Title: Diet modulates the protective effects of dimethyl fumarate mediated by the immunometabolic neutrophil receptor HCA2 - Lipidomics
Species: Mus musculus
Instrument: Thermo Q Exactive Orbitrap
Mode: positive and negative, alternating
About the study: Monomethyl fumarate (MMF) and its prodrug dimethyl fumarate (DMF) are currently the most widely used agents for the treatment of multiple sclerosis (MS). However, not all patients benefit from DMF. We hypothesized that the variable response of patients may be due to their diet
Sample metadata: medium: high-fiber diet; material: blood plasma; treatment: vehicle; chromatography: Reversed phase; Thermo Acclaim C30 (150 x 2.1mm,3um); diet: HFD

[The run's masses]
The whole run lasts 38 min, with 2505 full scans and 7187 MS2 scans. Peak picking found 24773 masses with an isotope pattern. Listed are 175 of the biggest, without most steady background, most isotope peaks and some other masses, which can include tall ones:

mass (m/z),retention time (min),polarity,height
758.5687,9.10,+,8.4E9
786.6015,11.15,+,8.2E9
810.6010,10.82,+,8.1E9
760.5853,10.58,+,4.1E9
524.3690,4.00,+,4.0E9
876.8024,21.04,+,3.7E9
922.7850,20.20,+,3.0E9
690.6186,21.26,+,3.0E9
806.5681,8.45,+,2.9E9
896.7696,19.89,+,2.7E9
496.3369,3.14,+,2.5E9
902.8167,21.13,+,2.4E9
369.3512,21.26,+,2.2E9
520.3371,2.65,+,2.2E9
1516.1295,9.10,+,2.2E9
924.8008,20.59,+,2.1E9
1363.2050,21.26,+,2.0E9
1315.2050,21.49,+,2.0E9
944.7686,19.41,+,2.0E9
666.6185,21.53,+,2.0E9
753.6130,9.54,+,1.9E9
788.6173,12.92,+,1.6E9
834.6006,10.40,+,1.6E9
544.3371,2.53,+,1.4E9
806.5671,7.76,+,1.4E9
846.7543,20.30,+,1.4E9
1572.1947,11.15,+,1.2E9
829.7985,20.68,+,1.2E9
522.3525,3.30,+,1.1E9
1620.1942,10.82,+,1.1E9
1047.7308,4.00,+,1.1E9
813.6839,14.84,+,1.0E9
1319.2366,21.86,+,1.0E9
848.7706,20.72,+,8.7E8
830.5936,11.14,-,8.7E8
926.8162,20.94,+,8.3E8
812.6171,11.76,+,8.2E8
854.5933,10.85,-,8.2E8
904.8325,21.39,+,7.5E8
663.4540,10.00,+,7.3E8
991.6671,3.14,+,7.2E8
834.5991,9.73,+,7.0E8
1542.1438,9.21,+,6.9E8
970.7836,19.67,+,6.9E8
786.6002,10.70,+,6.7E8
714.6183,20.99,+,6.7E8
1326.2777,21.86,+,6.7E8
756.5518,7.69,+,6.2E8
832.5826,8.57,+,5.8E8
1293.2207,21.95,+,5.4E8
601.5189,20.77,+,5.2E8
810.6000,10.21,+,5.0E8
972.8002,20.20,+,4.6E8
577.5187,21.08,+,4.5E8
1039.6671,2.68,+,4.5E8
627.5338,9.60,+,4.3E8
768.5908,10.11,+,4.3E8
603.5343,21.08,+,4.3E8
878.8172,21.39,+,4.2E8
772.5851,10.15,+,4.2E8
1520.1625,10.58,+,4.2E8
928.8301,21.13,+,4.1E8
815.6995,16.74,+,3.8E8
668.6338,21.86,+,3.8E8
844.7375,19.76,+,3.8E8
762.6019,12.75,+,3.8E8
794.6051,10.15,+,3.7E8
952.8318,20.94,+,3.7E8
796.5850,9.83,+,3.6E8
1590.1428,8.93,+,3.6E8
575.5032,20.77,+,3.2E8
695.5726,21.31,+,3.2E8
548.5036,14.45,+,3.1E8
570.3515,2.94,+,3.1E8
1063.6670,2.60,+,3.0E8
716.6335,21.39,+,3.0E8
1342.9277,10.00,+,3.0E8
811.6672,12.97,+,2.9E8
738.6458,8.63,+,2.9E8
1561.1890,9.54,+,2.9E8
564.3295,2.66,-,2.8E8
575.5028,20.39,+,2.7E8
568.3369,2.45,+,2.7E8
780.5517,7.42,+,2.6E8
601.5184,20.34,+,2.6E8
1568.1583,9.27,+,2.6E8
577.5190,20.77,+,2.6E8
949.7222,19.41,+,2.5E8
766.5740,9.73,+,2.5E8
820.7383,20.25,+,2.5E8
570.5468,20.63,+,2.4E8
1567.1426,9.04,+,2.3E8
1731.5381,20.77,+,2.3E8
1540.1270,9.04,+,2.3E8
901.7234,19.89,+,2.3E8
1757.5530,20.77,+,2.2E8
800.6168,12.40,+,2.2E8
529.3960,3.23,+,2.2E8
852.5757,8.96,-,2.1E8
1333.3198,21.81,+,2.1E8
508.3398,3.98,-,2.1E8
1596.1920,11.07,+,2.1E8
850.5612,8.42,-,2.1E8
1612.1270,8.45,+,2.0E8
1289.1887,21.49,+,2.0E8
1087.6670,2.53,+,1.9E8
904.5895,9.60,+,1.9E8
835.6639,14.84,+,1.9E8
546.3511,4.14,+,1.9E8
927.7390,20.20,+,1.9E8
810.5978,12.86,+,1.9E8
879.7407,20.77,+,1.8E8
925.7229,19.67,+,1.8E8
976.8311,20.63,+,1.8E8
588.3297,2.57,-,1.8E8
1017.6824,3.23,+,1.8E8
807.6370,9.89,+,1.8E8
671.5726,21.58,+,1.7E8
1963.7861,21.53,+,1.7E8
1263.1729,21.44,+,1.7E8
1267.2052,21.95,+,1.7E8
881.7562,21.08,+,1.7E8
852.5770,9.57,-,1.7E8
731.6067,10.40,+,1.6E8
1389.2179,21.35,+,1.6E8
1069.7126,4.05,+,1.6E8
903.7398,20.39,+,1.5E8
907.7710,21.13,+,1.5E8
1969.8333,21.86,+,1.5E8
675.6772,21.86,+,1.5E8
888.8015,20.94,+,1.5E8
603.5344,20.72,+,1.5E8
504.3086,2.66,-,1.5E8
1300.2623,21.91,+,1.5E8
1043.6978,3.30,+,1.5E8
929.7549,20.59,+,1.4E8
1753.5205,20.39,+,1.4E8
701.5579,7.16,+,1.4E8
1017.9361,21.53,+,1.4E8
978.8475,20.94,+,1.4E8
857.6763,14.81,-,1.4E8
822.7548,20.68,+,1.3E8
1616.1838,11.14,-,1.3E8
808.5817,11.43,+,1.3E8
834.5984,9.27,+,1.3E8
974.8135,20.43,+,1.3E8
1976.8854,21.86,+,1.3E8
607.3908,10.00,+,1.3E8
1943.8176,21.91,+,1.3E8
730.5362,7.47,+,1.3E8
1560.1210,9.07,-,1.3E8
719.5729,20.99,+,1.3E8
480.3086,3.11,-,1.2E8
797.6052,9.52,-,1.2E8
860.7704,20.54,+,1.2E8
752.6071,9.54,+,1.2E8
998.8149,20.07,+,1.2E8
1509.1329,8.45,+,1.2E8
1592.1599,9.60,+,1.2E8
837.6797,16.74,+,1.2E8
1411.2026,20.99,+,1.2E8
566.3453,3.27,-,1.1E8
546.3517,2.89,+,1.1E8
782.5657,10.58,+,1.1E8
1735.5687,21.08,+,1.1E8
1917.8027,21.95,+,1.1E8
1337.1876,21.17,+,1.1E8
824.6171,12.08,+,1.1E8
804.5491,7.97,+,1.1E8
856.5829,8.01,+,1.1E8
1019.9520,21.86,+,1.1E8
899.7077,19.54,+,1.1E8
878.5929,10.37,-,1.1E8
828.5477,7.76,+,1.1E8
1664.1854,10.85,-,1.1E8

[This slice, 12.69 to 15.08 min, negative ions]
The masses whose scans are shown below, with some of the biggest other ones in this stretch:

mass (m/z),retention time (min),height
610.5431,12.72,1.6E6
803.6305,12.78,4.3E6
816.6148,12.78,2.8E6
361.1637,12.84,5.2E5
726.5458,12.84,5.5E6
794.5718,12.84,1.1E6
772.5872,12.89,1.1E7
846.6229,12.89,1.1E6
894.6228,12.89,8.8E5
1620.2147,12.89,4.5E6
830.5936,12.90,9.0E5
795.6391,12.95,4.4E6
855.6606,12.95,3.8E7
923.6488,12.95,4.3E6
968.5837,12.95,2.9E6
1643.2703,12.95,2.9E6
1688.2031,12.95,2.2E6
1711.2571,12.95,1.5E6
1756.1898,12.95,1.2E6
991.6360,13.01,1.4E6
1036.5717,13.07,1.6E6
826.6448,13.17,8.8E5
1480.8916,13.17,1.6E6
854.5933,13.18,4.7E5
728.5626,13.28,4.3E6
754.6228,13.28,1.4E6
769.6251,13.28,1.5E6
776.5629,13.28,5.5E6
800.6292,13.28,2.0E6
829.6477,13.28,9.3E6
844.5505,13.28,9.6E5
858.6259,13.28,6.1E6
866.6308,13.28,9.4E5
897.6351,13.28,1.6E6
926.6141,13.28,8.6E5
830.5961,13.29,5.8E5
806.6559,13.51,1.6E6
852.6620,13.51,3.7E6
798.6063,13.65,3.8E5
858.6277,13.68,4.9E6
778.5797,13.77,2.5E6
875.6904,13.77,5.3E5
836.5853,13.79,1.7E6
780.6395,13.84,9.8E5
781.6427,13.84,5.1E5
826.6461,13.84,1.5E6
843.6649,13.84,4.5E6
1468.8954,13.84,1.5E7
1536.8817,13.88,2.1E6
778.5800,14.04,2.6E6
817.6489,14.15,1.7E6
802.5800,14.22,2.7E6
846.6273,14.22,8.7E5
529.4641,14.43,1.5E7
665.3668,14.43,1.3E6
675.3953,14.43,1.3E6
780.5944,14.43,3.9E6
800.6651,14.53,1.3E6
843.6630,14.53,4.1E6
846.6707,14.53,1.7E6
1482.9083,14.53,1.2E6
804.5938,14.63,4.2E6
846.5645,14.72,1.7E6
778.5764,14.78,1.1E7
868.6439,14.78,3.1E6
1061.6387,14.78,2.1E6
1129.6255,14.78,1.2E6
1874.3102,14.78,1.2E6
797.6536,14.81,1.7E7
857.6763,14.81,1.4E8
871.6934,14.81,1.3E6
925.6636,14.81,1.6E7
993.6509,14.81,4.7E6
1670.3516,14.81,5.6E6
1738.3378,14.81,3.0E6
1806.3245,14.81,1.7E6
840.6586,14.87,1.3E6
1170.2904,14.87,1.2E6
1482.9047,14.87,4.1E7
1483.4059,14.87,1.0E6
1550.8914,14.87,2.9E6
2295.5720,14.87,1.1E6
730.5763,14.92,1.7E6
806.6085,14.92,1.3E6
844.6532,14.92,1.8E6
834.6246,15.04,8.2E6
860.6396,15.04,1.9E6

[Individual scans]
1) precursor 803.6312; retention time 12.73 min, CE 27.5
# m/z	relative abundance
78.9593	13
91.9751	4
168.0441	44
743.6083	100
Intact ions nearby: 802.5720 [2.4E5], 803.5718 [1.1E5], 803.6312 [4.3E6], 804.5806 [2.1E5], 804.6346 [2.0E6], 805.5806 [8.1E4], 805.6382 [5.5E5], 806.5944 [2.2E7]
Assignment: SM 38:1;O2, C43H87N2O6P, [M+HCOO]-; sphingomyelin by its class-specific fragments.
Fragment ions:
- 78.9593: O3P-
- 168.0441: C4H11NO4P-
- 743.6083: C42H84N2O6P- (loss of C2H4O2)

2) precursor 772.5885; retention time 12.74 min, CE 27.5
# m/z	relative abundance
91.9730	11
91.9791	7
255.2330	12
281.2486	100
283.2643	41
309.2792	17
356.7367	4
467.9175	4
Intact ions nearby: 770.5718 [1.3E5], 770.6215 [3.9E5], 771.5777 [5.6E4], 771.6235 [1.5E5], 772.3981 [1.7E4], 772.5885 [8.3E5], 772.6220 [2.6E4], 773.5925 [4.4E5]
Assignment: C43H83NO8P-; most likely C43H84NO8P as [M-H]-. No structure assigned. Likely class: Glycerophospholipids.
Structure candidates for C43H84NO8P [M-H]-, most likely first:
- 0.07 PE-NMe2(18:1(11Z)/18:0), CCCCCCC=CCCCCCCCCCC(=O)OCC(COP(=O)(O)OCCN(C)C)OC(=O)CCCCCCCCCCCCCCCCC
- 0.04 CCCCCCCCC=CCCCCCCCC(=O)OC(COC(=O)CCCCCCCCCCCCCCCCC)COP(=O)([O-])OC[N+](C)(C)C
- 0.89 something else
Fragment ions:
- 255.2330: C16H31O2-
- 281.2486: C18H33O2-
- 283.2643: C18H35O2-
- 309.2792: C20H37O2-

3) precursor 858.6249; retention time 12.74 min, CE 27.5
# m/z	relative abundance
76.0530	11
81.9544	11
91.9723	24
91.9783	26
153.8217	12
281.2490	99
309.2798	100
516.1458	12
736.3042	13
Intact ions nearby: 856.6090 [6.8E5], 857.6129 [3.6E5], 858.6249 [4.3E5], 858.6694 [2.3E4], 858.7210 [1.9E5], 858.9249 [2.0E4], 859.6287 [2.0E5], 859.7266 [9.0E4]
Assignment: C47H89NO10P-; most likely C46H88NO8P as [M+HCOO]-. No structure assigned. This scan alone may not settle the call.
Fragment ions:
- 281.2490: C18H33O2-
- 309.2798: C20H37O2-

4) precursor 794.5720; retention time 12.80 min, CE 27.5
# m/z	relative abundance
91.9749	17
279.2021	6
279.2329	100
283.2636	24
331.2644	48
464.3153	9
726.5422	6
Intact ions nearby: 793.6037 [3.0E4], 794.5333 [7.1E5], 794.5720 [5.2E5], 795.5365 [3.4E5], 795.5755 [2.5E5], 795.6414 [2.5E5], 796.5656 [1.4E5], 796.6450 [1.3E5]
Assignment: Elutes with scan 2, and the two masses fit one molecule, C43H84NO8P, as [M-H]- there and [M+Na-2H]- here. From this scan alone: C45H81NO8P-; most likely C45H82NO8P as [M-H]-. No structure assigned. Likely class: Glycerophospholipids.
Fragment ions:
- 279.2329: C18H31O2-
- 283.2636: C18H35O2-
- 331.2644: C22H35O2-
- 464.3153: C23H47NO6P-
- 726.5422: C41H77NO7P- (loss of C4H4O)

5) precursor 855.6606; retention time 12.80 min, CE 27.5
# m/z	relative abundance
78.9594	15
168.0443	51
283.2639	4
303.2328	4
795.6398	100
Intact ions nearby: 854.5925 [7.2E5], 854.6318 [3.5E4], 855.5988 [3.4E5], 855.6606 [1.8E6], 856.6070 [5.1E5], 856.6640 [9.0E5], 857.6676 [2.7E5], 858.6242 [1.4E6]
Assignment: Fragments are those of a sphingomyelin. Mass fits SM 42:3;O2, C47H91N2O6P, as [M+HCOO]-.
Fragment ions:
- 78.9594: O3P-
- 168.0443: C4H11NO4P-
- 283.2639: C18H35O2-
- 303.2328: C20H31O2-
- 795.6398: C46H88N2O6P- (loss of C2H4O2)

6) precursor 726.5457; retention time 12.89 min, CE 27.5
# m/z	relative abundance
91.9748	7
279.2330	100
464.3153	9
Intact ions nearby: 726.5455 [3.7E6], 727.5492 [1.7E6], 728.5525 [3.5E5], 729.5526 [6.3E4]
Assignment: C41H77NO7P-; most likely C41H78NO7P as [M-H]-. No structure assigned.
Fragment ions:
- 279.2330: C18H31O2-
- 464.3153: C23H47NO6P-

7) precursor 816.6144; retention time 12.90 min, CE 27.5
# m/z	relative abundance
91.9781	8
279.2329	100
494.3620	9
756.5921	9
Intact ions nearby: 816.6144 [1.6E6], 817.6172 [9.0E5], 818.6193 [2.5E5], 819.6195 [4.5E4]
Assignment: C45H87NO9P-; most likely C44H86NO7P as [M+HCOO]-. No structure assigned. Likely class: Glycerophospholipids.
Fragment ions:
- 279.2329: C18H31O2-
- 494.3620: C25H53NO6P-
- 756.5921: C43H83NO7P- (loss of C2H4O2)

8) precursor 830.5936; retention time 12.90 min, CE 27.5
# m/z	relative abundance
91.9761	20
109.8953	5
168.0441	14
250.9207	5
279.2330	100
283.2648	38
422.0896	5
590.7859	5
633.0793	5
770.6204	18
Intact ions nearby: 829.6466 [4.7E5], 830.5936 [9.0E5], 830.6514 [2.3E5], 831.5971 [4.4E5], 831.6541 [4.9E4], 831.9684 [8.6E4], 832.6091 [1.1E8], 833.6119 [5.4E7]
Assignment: The ion is C45H85NO10P-.
Fragment ions:
- 168.0441: C4H11NO4P-
- 279.2330: C18H31O2-
- 283.2648: C18H35O2-

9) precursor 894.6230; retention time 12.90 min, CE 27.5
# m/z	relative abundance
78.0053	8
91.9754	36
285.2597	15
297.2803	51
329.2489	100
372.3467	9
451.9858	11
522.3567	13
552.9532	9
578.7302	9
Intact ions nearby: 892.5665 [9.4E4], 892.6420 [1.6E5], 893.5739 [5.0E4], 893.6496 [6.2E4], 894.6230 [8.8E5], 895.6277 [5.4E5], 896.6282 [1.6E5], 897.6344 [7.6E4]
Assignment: The ion is C50H89NO10P-. Likely class: Glycerophospholipids.
Fragment ions:
- 285.2597: C21H33-
- 297.2803: C19H37O2-
- 329.2489: C22H33O2-
- 372.3467: C22H46NO3-
- 522.3567: C26H53NO7P-

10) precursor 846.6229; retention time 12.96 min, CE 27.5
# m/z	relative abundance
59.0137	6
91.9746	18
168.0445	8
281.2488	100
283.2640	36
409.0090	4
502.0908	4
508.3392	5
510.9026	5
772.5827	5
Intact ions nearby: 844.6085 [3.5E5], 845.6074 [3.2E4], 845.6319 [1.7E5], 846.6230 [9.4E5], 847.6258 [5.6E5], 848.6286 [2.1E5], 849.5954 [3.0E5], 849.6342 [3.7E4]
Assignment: PC 18:0_18:1, C44H86NO8P, [M+CH3COO]-; phosphatidylcholine by its class-specific fragments. Double-bond positions are not determined.
Fragment ions:
- 59.0137: C2H3O2-
- 168.0445: C4H11NO4P-
- 281.2488: C18H33O2-
- 283.2640: C18H35O2-
- 508.3392: C25H51NO7P-

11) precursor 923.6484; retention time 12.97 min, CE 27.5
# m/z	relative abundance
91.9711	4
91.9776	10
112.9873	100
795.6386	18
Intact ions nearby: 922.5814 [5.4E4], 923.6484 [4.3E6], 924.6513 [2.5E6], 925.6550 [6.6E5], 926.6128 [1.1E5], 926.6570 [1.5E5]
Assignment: Elutes with scan 5, and the two masses fit one molecule, C47H91N2O6P, as [M+HCOO]- there and [M+HCOO+HCOONa]- here. The ion is then C49H93N2NaO10P-.
Fragment ions:
- 112.9873: C4HO4-

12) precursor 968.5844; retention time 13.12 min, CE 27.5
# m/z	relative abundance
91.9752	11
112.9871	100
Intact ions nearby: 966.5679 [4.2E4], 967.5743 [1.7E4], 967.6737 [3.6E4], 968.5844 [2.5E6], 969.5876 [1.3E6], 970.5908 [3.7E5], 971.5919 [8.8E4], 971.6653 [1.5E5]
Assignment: Best ion formula, uncertain: C49H86F3NO12P-. This ion alone may not settle the call.
Fragment ions:
- 112.9871: C2F3O2-

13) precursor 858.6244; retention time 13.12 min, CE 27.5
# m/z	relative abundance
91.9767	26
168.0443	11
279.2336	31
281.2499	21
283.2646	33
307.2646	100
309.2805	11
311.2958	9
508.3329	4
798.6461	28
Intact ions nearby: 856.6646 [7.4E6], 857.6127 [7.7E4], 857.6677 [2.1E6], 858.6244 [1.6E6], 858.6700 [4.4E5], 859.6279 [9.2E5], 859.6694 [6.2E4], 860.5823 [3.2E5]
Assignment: Lipid PC 38:2 (C46H88NO8P, [M+HCOO]-); chains and positions are not fixed.
Fragment ions:
- 168.0443: C4H11NO4P-
- 279.2336: C18H31O2-
- 281.2499: C18H33O2-
- 283.2646: C18H35O2-
- 307.2646: C20H35O2-
- 309.2805: C20H37O2-
- 311.2958: C20H39O2-

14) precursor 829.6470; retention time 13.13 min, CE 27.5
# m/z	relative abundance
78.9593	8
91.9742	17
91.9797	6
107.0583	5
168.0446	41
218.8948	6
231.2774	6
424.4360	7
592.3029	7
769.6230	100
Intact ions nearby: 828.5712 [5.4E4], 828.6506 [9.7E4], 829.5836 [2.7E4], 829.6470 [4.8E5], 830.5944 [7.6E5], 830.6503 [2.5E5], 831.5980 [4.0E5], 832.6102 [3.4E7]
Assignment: [M+HCOO]- of SM 40:2;O2, C45H89N2O6P (rule-based lipid annotation). Only the total of carbons and double bonds is known.
Fragment ions:
- 78.9593: O3P-
- 168.0446: C4H11NO4P-
- 769.6230: C44H86N2O6P- (loss of C2H4O2)

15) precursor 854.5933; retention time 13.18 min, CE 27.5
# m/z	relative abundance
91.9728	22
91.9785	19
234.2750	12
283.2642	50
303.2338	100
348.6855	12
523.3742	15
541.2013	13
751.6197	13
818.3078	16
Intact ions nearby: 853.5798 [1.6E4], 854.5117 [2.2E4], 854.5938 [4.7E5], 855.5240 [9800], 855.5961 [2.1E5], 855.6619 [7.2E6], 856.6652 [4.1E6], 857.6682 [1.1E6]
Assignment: A weak lead: PC 38:4, C46H84NO8P, [M+HCOO]-. This scan alone may not settle the call.
Fragment ions:
- 283.2642: C18H35O2-
- 303.2338: C20H31O2-

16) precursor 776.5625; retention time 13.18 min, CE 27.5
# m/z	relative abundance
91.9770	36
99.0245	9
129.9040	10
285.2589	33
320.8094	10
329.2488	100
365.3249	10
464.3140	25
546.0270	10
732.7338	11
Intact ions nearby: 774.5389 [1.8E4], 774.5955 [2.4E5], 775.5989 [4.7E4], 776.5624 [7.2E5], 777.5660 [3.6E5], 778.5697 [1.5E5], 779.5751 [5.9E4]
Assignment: C45H79NO7P-; most likely C45H80NO7P as [M-H]-. No structure assigned. Likely class: Glycerophospholipids.
Fragment ions:
- 285.2589: C21H33-
- 329.2488: C22H33O2-
- 365.3249: C27H41-
- 464.3140: C23H47NO6P-

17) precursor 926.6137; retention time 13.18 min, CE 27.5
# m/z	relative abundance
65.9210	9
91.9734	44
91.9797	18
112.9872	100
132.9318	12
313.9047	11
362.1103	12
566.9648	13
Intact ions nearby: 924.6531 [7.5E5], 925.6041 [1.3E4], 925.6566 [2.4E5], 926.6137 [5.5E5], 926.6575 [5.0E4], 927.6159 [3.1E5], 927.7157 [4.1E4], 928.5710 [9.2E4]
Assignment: Elutes with scan 13, and together they fit one molecule, C46H88NO8P, as [M+HCOO]- there and [M+HCOO+HCOONa]- here. So this ion is probably C48H90NNaO12P-.

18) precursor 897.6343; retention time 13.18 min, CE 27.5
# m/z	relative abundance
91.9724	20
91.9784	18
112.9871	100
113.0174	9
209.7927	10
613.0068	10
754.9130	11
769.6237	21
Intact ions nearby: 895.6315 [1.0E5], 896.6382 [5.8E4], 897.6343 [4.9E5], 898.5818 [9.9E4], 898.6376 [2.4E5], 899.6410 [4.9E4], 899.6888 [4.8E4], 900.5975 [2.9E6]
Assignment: Elutes with scan 14, and together they fit one molecule, C45H89N2O6P, as [M+HCOO]- there and [M+HCOO+HCOONa]- here. So this ion is probably C47H91N2NaO10P-.
Fragment ions:
- 112.9871: C2H2NaO4-

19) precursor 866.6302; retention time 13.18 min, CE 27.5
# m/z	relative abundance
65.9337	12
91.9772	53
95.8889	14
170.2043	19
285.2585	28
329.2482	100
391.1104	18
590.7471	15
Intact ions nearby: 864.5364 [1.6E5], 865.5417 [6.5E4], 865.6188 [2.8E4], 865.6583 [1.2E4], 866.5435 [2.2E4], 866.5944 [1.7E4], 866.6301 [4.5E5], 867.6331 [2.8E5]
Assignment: Probably PC O-40:5, C48H88NO7P, as [M+HCOO]-.
Fragment ions:
- 285.2585: C21H33-
- 329.2482: C22H33O2-

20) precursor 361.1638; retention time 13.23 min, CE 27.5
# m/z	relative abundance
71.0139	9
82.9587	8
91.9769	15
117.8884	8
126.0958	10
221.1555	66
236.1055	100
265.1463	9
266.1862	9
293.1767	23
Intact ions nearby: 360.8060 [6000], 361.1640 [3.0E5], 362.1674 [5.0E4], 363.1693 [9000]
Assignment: Fragments with one fitting formula: 71.0139 C3H3O2-. Formula candidates: C20H25O6-, score 0.30.

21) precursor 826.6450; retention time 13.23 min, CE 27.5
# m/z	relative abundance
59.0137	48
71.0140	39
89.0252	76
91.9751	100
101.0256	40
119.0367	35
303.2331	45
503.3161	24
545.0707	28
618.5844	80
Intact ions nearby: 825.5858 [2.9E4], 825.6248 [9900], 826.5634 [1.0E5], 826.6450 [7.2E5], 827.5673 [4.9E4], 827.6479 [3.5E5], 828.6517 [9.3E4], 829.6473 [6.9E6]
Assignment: Best ion formula, uncertain: C47H88NO10-. This ion alone may not settle the call.
Fragment ions:
- 59.0137: C2H3O2-
- 71.0140: C3H3O2-
- 89.0252: C3H5O3-
- 101.0256: C4H5O3-
- 303.2331: C20H31O2-
- 618.5844: C40H76NO3-

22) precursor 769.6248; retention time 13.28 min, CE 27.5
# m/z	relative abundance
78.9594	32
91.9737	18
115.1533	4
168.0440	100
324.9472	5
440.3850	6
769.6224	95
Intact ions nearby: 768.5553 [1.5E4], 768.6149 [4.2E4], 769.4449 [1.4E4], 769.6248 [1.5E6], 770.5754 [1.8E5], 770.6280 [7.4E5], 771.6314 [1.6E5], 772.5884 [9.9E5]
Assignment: Elutes with scan 14, which has this ion among its fragments, so it may be a piece broken off in the ion source. Without that clue: A weak lead: SM 39:2;O2, C44H87N2O6P, [M-H]-.
Fragment ions:
- 78.9594: O3P-
- 168.0440: C4H11NO4P-
- 769.6224: C44H86N2O6P- precursor

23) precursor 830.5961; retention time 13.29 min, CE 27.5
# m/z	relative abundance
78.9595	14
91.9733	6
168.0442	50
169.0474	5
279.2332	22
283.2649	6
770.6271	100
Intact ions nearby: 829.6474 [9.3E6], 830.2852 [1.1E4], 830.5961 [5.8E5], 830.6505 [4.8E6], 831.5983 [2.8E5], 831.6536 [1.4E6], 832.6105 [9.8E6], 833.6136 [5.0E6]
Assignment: The ion is C45H85NO10P-. This scan alone may not settle the call. Some main peaks are unassigned, so the spectrum may be mixed. The spectrum may be mixed.

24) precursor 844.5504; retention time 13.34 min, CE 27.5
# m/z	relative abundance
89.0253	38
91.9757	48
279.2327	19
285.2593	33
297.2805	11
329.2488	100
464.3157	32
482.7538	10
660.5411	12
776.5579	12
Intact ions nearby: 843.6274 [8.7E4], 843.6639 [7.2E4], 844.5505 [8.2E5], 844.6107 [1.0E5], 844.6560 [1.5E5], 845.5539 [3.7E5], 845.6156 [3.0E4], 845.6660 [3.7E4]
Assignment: Appears at about the same time as scan 16, and together they fit one molecule, C45H80NO7P, as [M-H]- there and [M-H+HCOONa]- here. A weak lead: PE O-40:6, C45H80NO7P, [M-H+HCOONa]-. This ion alone may not settle the call.
Fragment ions:
- 89.0253: C3H5O3-
- 297.2805: C19H37O2-

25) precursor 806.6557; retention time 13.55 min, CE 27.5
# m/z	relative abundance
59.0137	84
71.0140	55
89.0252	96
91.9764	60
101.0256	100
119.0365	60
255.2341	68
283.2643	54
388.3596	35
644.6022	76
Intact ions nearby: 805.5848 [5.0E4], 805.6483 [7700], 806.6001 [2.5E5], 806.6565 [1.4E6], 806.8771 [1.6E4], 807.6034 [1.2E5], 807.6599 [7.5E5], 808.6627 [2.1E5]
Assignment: C48H88NO8-; most likely C48H89NO8 as [M-H]-. No structure assigned.
Fragment ions:
- 59.0137: C2H3O2-
- 71.0140: C3H3O2-
- 89.0252: C3H5O3-
- 101.0256: C4H5O3-
- 119.0365: C4H7O4-
- 255.2341: C16H31O2-
- 283.2643: C18H35O2-
- 388.3596: C26H46NO-
- 644.6022: C42H78NO3- (loss of C6H10O5)

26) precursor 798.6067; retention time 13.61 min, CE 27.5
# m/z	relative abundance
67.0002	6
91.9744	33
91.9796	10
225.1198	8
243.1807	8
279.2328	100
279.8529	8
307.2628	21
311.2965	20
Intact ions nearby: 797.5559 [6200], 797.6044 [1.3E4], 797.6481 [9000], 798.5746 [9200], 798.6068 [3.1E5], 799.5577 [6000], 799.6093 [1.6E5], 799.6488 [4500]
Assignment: C45H85NO8P-; most likely C45H86NO8P as [M-H]-. No structure assigned. This scan alone may not settle the call.
Structure candidates for C45H86NO8P [M-H]-, most likely first:
- 0.21 CCCCCC=CCC=CCCCCCCCCCC(=O)OCC(COP(=O)(O)OCCN(C)C)OC(=O)CCCCCCCCCCCCCCCCC
- 0.16 CCCCCC=CCC=CCCCCCCCCCC(=O)OC(COC(=O)CCCCCCCCCCCCCCCCC)COP(=O)(O)OCCN(C)C
- 0.63 something else
Fragment ions:
- 279.2328: C18H31O2-
- 311.2965: C20H39O2-

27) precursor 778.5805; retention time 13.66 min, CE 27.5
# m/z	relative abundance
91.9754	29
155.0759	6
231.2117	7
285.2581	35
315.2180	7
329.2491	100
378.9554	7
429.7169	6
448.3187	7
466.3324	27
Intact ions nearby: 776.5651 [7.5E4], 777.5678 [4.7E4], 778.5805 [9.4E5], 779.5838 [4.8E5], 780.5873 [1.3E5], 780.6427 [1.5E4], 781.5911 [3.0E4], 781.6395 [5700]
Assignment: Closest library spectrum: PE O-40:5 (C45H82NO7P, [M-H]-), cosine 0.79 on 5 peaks; too weak to name it.

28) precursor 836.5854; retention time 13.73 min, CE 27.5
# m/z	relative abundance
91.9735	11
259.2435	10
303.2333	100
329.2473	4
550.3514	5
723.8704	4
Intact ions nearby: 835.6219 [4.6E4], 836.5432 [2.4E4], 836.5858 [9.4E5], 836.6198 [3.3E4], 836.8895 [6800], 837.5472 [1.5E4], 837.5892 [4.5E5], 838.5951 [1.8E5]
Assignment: C47H83NO9P-; most likely C46H82NO7P as [M+HCOO]-. No structure assigned. This scan alone may not settle the call.
Fragment ions:
- 259.2435: C19H31-
- 303.2333: C20H31O2-
- 329.2473: C22H33O2-
- 550.3514: C27H53NO8P-

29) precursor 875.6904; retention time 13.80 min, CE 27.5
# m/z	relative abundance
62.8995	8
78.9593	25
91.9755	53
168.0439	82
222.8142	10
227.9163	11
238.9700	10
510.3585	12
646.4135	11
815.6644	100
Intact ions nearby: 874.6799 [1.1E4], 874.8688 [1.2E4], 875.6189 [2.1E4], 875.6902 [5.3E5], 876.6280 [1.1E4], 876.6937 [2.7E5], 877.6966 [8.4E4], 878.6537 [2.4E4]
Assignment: Probably SM 42:1;O3, C47H95N2O7P, as [M+HCOO]-. This scan alone may not settle the call.
Fragment ions:
- 78.9593: O3P-
- 168.0439: C4H11NO4P-
- 510.3585: C25H53NO7P-
- 815.6644: C46H92N2O7P- (loss of C2H4O2)

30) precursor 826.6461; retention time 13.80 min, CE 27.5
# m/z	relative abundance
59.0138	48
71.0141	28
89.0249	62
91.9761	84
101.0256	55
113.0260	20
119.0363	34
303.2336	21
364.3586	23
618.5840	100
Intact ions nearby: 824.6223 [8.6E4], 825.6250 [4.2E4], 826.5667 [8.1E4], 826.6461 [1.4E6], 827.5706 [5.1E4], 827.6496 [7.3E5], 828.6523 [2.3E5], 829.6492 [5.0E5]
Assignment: Best ion formula, uncertain: C47H88NO10-. This ion alone may not settle the call.
Fragment ions:
- 59.0138: C2H3O2-
- 71.0141: C3H3O2-
- 89.0249: C3H5O3-
- 101.0256: C4H5O3-
- 113.0260: C5H5O3-
- 119.0363: C4H7O4-
- 303.2336: C20H31O2-
- 364.3586: C24H46NO-
- 618.5840: C40H76NO3-

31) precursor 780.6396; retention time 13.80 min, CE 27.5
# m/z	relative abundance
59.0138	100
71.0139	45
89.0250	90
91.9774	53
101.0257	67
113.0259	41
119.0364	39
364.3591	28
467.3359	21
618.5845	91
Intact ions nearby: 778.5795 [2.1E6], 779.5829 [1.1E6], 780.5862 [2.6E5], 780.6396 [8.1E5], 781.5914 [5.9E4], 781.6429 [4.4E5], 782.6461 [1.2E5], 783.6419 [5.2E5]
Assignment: C46H86NO8-; most likely C46H87NO8 as [M-H]-. No structure assigned.
Fragment ions:
- 59.0138: C2H3O2-
- 71.0139: C3H3O2-
- 89.0250: C3H5O3-
- 101.0257: C4H5O3-
- 113.0259: C5H5O3-
- 119.0364: C4H7O4-
- 364.3591: C24H46NO-
- 467.3359: C27H47O6-
- 618.5845: C40H76NO3- (loss of C6H10O5)

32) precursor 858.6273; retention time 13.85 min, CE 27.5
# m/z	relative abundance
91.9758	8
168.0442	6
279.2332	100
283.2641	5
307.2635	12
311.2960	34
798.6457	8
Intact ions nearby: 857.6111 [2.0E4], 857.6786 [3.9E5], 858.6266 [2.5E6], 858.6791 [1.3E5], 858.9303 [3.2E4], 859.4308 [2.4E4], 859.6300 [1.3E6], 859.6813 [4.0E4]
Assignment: C47H89NO10P-; most likely C46H88NO8P as [M+HCOO]-. No structure assigned.
Fragment ions:
- 168.0442: C4H11NO4P-
- 279.2332: C18H31O2-
- 283.2641: C18H35O2-
- 307.2635: C20H35O2-
- 311.2960: C20H39O2-

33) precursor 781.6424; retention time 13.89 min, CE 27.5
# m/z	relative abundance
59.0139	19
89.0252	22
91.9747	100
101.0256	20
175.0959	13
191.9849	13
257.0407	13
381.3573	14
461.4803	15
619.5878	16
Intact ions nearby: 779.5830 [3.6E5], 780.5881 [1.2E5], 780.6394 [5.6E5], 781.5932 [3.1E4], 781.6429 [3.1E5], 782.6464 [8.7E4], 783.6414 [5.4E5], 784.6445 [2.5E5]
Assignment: Probably HexCer 40:2;O2, C46H87NO8, as [M-H]-. The selected precursor is its M+1 isotope peak.

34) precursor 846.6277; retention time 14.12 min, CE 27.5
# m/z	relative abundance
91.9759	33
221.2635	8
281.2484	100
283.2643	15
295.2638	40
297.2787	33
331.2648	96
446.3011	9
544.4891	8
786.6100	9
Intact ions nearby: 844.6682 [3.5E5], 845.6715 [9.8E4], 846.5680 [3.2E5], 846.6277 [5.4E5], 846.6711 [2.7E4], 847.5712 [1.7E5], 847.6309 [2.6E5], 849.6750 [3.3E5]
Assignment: Level 3: PC 37:1 | C45H88NO8P | [M+HCOO]-. Only the total of carbons and double bonds is known.
Fragment ions:
- 281.2484: C18H33O2-
- 283.2643: C18H35O2-
- 295.2638: C19H35O2-
- 297.2787: C19H37O2-
- 331.2648: C22H35O2-
- 544.4891: C32H67NO3P-

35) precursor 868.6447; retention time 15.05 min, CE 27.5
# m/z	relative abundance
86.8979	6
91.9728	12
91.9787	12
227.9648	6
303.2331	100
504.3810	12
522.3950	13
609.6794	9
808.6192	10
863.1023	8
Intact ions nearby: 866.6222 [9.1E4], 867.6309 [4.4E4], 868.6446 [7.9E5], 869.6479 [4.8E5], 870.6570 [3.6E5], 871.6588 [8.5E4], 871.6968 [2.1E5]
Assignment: The ion is C49H91NO9P-.
Fragment ions:
- 303.2331: C20H31O2-
- 504.3810: C27H55NO5P-
- 522.3950: C27H57NO6P-
- 808.6192: C47H87NO7P- (loss of C2H4O2)

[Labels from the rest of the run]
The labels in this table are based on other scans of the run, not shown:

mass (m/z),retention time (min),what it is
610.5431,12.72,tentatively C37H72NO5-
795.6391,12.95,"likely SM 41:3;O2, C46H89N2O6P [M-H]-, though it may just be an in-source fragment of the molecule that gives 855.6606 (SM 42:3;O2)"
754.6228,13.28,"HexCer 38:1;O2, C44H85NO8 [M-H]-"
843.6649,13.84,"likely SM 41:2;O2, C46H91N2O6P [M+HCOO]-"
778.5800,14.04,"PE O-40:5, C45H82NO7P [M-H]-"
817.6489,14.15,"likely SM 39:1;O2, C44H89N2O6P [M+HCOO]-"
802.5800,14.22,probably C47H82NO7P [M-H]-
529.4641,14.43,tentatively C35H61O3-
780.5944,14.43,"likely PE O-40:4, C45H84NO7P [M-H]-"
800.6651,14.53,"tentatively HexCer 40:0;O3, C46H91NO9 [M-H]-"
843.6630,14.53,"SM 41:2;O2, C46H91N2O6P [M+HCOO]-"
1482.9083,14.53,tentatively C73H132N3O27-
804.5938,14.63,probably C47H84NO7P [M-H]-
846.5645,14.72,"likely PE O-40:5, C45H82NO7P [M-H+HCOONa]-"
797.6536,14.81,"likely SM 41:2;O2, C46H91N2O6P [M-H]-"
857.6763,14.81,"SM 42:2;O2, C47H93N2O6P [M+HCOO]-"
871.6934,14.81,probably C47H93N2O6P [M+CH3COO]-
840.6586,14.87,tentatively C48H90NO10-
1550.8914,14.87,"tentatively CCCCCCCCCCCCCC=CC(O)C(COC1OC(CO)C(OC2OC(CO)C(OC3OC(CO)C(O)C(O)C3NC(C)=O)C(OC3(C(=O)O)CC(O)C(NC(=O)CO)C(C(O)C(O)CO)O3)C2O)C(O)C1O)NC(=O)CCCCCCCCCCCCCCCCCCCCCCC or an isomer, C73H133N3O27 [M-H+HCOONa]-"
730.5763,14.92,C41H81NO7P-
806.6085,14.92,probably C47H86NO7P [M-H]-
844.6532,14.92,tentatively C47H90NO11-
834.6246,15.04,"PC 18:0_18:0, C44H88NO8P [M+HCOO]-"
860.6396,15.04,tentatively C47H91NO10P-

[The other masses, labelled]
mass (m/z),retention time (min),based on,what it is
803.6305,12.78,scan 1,"SM 38:1;O2, C43H87N2O6P [M+HCOO]-"
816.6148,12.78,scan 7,probably C44H86NO7P [M+HCOO]-
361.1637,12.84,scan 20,unassigned
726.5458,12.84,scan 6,probably C41H78NO7P [M-H]-
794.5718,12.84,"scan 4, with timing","probably C45H82NO8P [M-H]-, though it may just be [M+Na-2H]- of the molecule that gives 772.5872 (C43H84NO8P)"
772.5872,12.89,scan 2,probably C43H84NO8P [M-H]-
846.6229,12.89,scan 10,"PC 18:0_18:1, C44H86NO8P [M+CH3COO]-"
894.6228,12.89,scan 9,C50H89NO10P-
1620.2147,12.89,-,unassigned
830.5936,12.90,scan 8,C45H85NO10P-
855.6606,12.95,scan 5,"SM 42:3;O2, C47H91N2O6P [M+HCOO]-"
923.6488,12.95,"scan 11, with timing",probably [M+HCOO+HCOONa]- of the molecule that gives 855.6606 (SM 42:3;O2)
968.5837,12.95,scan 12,tentatively C49H86F3NO12P-
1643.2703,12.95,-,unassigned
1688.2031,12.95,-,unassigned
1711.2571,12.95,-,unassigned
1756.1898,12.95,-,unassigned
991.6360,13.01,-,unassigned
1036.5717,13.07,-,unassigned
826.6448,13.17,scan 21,tentatively C47H88NO10-
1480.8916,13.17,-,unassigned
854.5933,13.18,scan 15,"tentatively PC 38:4, C46H84NO8P [M+HCOO]-"
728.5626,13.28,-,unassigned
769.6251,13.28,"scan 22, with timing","tentatively SM 39:2;O2, C44H87N2O6P [M-H]-, though it may just be an in-source fragment of the molecule that gives 829.6477 (SM 40:2;O2)"
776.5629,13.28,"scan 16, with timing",probably [M-H]- of the molecule that gives 844.5505 (tentatively PE O-40:6)
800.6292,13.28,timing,probably [M+HCOO]- of the molecule that gives 754.6228 (HexCer 38:1;O2)
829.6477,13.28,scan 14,"SM 40:2;O2, C45H89N2O6P [M+HCOO]-"
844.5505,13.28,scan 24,"tentatively PE O-40:6, C45H80NO7P [M-H+HCOONa]-"
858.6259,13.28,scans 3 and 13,"PC 38:2, C46H88NO8P [M+HCOO]-"
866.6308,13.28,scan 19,"likely PC O-40:5, C48H88NO7P [M+HCOO]-"
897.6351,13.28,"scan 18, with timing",probably [M+HCOO+HCOONa]- of the molecule that gives 829.6477 (SM 40:2;O2)
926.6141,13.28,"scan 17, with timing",probably [M+HCOO+HCOONa]- of the molecule that gives 858.6259 (PC 38:2)
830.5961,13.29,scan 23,probably C45H85NO10P- (the spectrum may be mixed)
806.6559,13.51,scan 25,probably C48H89NO8 [M-H]-
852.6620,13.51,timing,probably [M+HCOO]- of the molecule that gives 806.6559 (C48H89NO8)
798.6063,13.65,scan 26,probably C45H86NO8P [M-H]-
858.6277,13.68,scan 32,probably C46H88NO8P [M+HCOO]-
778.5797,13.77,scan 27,unassigned
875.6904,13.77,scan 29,"likely SM 42:1;O3, C47H95N2O7P [M+HCOO]-"
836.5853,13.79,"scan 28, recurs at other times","probably C46H82NO7P [M+HCOO]- (perhaps background, or a peak's tail)"
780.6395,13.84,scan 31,probably C46H87NO8 [M-H]-
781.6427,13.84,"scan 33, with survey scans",probably an isotope peak of 780.6395
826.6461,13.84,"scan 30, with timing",probably [M+HCOO]- of the molecule that gives 780.6395 (C46H87NO8)
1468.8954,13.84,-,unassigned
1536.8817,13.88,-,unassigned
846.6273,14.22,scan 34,"PC 37:1, C45H88NO8P [M+HCOO]-"
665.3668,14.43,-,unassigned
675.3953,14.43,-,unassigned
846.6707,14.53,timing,probably [M+HCOO]- of the molecule that gives 800.6651 (tentatively HexCer 40:0;O3)
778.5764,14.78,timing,probably [M-H]- of the molecule that gives 846.5645 (likely PE O-40:5)
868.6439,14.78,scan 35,C49H91NO9P-
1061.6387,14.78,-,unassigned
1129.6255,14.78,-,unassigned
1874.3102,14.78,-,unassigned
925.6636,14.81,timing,probably [M+HCOO+HCOONa]- of the molecule that gives 857.6763 (SM 42:2;O2)
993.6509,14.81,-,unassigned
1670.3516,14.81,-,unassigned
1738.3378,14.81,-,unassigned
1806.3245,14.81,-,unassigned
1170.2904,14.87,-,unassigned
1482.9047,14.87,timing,probably [M-H]- of the molecule that gives 1550.8914 (C73H133N3O27)
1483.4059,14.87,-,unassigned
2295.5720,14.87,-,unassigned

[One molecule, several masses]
- At 12.95 min, 2 masses probably come from one molecule, SM 42:3;O2 (C47H91N2O6P): 855.6606 [M+HCOO]- and 923.6488 [M+HCOO+HCOONa]-.
- At 13.28 min, 2 masses probably come from one molecule, SM 40:2;O2 (C45H89N2O6P): 829.6477 [M+HCOO]- and 897.6351 [M+HCOO+HCOONa]-.
- At 13.28 min, 2 masses probably come from one molecule, PC 38:2 (C46H88NO8P): 858.6259 [M+HCOO]- and 926.6141 [M+HCOO+HCOONa]-.
- At 13.28 min, 2 masses probably come from one molecule, HexCer 38:1;O2 (C44H85NO8): 754.6228 [M-H]- and 800.6292 [M+HCOO]-.
- At 13.28 min, 2 masses probably come from one molecule, tentatively PE O-40:6 (C45H80NO7P): 844.5505 [M-H+HCOONa]- and 776.5629 [M-H]-.
- At 13.51 min, 2 masses probably come from one molecule, C48H89NO8: 806.6559 [M-H]- and 852.6620 [M+HCOO]-.
- At 13.84 min, 2 masses probably come from one molecule, C46H87NO8: 780.6395 [M-H]- and 826.6461 [M+HCOO]-.
- At 14.53 min, 2 masses probably come from one molecule, tentatively HexCer 40:0;O3 (C46H91NO9): 800.6651 [M-H]- and 846.6707 [M+HCOO]-.
- At 14.72 min, 2 masses probably come from one molecule, likely PE O-40:5 (C45H82NO7P): 846.5645 [M-H+HCOONa]- and 778.5764 [M-H]-.
- At 14.81 min, 2 masses probably come from one molecule, SM 42:2;O2 (C47H93N2O6P): 857.6763 [M+HCOO]- and 925.6636 [M+HCOO+HCOONa]-.
- At 14.87 min, 2 masses probably come from one molecule, tentatively CCCCCCCCCCCCCC=CC(O)C(COC1OC(CO)C(OC2OC(CO)C(OC3OC(CO)C(O)C(O)C3NC(C)=O)C(OC3(C(=O)O)CC(O)C(NC(=O)CO)C(C(O)C(O)CO)O3)C2O)C(O)C1O)NC(=O)CCCCCCCCCCCCCCCCCCCCCCC or an isomer (C73H133N3O27): 1550.8914 [M-H+HCOONa]- and 1482.9047 [M-H]-.